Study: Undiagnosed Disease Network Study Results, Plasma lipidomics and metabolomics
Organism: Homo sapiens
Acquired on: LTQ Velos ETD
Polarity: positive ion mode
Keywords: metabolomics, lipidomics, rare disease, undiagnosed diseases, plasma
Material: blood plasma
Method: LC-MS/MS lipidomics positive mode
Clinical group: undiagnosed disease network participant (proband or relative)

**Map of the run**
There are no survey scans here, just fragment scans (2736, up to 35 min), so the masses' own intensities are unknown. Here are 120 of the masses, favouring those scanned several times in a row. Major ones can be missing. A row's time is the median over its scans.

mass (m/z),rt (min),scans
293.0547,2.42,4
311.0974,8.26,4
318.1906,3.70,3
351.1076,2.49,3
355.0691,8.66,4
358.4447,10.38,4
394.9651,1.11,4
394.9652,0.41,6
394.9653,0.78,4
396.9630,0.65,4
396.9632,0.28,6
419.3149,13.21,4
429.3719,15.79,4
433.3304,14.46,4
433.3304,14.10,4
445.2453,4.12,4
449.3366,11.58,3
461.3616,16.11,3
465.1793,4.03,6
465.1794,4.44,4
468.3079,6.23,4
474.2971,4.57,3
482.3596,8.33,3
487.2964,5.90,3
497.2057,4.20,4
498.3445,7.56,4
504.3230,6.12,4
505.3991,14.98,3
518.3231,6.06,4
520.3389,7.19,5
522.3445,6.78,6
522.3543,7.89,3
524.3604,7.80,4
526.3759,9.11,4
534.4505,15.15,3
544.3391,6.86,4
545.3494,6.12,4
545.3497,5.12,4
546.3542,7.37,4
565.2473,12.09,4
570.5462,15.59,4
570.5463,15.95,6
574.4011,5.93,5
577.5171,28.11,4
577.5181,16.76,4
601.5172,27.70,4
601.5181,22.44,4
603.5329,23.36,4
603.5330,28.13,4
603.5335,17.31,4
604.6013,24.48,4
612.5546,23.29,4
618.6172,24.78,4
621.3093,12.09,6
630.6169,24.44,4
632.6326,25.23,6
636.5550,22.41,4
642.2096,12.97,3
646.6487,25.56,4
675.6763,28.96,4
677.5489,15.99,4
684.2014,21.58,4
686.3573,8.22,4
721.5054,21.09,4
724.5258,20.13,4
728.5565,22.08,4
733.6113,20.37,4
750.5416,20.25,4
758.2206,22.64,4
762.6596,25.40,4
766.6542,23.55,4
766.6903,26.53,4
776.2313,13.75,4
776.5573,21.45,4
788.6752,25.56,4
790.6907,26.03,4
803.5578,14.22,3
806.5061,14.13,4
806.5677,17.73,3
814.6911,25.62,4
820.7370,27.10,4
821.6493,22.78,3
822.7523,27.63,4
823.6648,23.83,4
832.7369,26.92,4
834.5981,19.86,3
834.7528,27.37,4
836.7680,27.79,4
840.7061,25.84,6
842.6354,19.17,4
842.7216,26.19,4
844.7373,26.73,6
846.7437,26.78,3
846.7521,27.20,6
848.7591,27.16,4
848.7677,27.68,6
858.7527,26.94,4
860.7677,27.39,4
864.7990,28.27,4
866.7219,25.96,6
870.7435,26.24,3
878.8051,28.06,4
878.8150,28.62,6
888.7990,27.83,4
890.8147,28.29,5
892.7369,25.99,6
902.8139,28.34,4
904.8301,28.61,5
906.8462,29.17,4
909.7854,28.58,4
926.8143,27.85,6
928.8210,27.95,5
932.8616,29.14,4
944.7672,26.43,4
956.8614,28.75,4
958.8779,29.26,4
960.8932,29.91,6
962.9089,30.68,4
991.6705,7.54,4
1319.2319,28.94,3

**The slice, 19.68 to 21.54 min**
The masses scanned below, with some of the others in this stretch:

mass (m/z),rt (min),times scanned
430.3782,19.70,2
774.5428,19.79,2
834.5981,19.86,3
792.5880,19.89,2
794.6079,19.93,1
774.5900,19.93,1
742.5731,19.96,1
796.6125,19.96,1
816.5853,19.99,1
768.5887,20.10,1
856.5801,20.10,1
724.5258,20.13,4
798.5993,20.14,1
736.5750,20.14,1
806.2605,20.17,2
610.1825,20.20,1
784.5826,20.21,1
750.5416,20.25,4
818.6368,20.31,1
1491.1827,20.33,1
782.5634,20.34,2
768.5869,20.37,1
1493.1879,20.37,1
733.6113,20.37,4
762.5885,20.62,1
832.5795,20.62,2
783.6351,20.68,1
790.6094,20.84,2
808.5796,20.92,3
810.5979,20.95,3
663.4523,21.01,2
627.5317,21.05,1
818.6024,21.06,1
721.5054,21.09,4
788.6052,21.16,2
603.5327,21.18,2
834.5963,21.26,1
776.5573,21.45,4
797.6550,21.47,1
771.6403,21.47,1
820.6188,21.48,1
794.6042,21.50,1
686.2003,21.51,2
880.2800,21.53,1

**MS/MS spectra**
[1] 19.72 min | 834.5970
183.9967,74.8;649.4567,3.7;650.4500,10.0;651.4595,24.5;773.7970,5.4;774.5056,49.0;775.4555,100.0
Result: Tentative composition C48H85NO8P+. This scan alone may not settle the call. Some main peaks are unassigned, so the spectrum may be mixed.

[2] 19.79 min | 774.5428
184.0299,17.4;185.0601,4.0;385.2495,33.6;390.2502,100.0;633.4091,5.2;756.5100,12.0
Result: The ion is C45H77NO7P+. This scan alone may not settle the call.

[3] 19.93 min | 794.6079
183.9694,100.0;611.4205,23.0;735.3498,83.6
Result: Tentative composition C46H85NO7P+. This scan alone may not settle the call. Some main peaks are unassigned, so the spectrum may be mixed.

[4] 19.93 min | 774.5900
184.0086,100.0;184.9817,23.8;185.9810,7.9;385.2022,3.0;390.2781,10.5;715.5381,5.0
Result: Tentative composition C43H83NO8P+. What was isolated is the M+2 isotope of that ion.

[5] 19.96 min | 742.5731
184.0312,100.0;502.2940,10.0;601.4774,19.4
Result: Ion C42H81NO7P+, likely [M+H]+ of C42H80NO7P; structure open.
Fragment ions:
- 502.2940 = C25H45NO7P+

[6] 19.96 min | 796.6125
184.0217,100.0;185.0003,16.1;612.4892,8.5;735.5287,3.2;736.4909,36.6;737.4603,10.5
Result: Tentative composition C46H85NO7P+. What was isolated is the M+2 isotope of that ion.

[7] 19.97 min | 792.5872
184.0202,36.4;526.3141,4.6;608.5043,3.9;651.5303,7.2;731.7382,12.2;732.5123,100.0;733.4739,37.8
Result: Tentative composition C46H83NO7P+. This scan alone may not settle the call.

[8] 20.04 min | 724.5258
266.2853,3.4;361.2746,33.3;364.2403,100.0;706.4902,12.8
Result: Tentative composition C41H75NO7P+. Likely class: Glycerophospholipids.
Fragment ions:
- 361.2746 = C23H37O3+
- 706.4902 = C41H71O7P+•

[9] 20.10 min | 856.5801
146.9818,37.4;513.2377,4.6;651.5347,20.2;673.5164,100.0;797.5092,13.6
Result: Tentatively the lipid PC 40:6 (C48H84NO8P, [M+Na]+).
Fragment ions:
- 146.9818 = C2H5NaO4P+
- 513.2377 = C27H39NaO6P+
- 797.5092 = C45H75NaO8P+ (C3H9N lost)

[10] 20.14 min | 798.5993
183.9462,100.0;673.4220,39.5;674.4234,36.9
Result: The ion is C45H85NO8P+. This scan alone may not settle the call. Some main peaks are unassigned, so the spectrum may be mixed.

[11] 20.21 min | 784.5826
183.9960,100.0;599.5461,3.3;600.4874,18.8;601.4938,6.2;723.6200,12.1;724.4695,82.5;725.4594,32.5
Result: Tentative composition C44H83NO8P+. This scan alone may not settle the call.

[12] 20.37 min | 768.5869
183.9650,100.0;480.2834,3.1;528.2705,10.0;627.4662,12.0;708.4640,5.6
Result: Tentative composition C44H83NO7P+. Likely class: Glycerophospholipids. This scan alone may not settle the call.
Fragment ions:
- 183.9650 = C2H3NO7P+

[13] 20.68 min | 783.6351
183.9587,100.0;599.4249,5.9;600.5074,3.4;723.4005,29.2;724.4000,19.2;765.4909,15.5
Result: The ion is C45H88N2O6P+. This scan alone may not settle the call. Some main peaks are unassigned, so the spectrum may be mixed.

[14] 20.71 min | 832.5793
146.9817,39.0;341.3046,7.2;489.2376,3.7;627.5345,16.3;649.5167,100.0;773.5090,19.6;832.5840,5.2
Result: Tentatively the lipid PC 38:4 (C46H84NO8P, [M+Na]+).
Fragment ions:
- 146.9817 = C2H5NaO4P+
- 341.3046 = C21H41O3+
- 773.5090 = C43H75NaO8P+ (C3H9N lost)
- 832.5840 = C46H84NNaO8P+ (precursor)

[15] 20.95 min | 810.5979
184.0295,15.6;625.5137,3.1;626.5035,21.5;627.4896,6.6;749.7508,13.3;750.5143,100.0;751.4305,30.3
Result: Tentative composition C46H85NO8P+.

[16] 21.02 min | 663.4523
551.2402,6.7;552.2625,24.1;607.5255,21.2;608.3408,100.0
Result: The ion is C42H64O4P+. This scan alone may not settle the call. Some main peaks are unassigned, so the spectrum may be mixed.

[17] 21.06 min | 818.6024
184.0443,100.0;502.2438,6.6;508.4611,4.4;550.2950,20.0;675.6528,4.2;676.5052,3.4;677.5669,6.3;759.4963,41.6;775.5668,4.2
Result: Tentative composition C48H85NO7P+. This scan alone may not settle the call.

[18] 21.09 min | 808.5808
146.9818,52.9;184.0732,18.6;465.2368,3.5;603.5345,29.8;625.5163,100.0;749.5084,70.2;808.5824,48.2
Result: Tentative composition C44H84NNaO8P+. Likely class: Glycerophospholipids.
Fragment ions:
- 146.9818 = C2H5NaO4P+
- 603.5345 = C39H71O4+
- 749.5084 = C41H75NaO8P+ (C3H9N lost)
- 808.5824 = C44H84NNaO8P+ (precursor)

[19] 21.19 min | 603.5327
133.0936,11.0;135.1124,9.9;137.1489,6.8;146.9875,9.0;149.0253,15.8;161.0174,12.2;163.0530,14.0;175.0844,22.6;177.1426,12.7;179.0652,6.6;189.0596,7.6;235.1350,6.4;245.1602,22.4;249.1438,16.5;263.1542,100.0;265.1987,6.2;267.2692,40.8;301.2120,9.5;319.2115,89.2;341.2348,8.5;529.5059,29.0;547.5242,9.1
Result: The ion is C39H71O4+. This scan alone may not settle the call. Some main peaks are unassigned, so the spectrum may be mixed.

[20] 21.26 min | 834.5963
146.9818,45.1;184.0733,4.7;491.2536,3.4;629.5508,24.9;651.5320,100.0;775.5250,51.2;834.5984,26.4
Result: Tentative composition C46H86NNaO8P+. Likely class: Glycerophospholipids.
Fragment ions:
- 146.9818 = C2H5NaO4P+
- 629.5508 = C41H73O4+
- 775.5250 = C43H77NaO8P+ (C3H9N lost)
- 834.5984 = C46H86NNaO8P+ (precursor)

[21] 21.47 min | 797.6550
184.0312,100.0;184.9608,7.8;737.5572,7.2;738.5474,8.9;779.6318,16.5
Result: Tentatively the lipid SM 41:3;O2 (C46H89N2O6P, [M+H]+). This scan alone may not settle the call.

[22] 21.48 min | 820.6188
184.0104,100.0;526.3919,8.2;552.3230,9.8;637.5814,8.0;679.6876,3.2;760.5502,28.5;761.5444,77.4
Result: Tentative composition C48H87NO7P+. This scan alone may not settle the call. Some main peaks are unassigned, so the spectrum may be mixed.

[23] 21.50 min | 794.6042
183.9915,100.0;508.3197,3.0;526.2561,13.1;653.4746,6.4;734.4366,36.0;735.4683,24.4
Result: Tentatively the lipid PC 38:3 (C46H86NO8P, [M+H-H2O]+).
Fragment ions:
- 183.9915 = C7H5O4P+•

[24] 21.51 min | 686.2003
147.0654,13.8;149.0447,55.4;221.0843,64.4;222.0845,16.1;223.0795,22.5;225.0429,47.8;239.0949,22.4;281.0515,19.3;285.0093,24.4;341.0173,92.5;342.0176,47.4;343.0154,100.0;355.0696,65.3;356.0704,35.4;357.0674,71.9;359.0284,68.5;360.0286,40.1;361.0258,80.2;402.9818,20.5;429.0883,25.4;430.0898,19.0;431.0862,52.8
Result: Small ions: 149.0447 C5H9O5+, 147.0654 C6H11O4+. No formula scored well. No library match.

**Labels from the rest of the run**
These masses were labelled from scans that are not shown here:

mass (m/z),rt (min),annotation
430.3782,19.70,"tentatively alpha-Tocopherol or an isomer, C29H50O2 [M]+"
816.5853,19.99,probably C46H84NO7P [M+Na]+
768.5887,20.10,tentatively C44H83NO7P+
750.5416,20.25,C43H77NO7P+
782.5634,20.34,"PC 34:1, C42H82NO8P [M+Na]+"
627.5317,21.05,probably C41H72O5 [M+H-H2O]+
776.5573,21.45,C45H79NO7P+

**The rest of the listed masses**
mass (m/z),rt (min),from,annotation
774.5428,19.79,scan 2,probably C45H77NO7P+
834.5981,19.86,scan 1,tentatively C48H85NO8P+ (the spectrum may be mixed)
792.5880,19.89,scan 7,tentatively C46H83NO7P+
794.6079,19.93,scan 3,tentatively C46H85NO7P+ (the spectrum may be mixed)
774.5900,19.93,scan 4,perhaps an isotope peak of C43H83NO8P+
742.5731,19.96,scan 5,probably C42H80NO7P [M+H]+
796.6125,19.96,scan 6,perhaps an isotope peak of C46H85NO7P+
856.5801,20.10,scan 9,"tentatively PC 40:6, C48H84NO8P [M+Na]+"
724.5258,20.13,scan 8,tentatively C41H75NO7P+
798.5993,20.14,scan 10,probably C45H85NO8P+ (the spectrum may be mixed)
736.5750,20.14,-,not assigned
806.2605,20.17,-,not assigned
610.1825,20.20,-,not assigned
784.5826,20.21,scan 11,tentatively C44H83NO8P+
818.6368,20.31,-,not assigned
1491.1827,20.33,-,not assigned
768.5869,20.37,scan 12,tentatively C44H83NO7P+
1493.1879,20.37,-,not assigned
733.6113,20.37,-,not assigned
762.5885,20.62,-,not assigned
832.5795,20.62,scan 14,"tentatively PC 38:4, C46H84NO8P [M+Na]+"
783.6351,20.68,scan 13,probably C45H88N2O6P+ (the spectrum may be mixed)
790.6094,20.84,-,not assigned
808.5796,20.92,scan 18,tentatively C44H84NNaO8P+
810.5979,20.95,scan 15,tentatively C46H85NO8P+
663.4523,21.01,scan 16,probably C42H64O4P+ (the spectrum may be mixed)
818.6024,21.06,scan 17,tentatively C48H85NO7P+
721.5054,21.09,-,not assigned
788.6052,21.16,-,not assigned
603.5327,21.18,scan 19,probably C39H71O4+ (the spectrum may be mixed)
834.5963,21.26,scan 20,tentatively C46H86NNaO8P+
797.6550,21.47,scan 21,"tentatively SM 41:3;O2, C46H89N2O6P [M+H]+"
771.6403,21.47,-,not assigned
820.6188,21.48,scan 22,tentatively C48H87NO7P+ (the spectrum may be mixed)
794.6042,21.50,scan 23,"tentatively PC 38:3, C46H86NO8P [M+H-H2O]+"
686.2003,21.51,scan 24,not assigned
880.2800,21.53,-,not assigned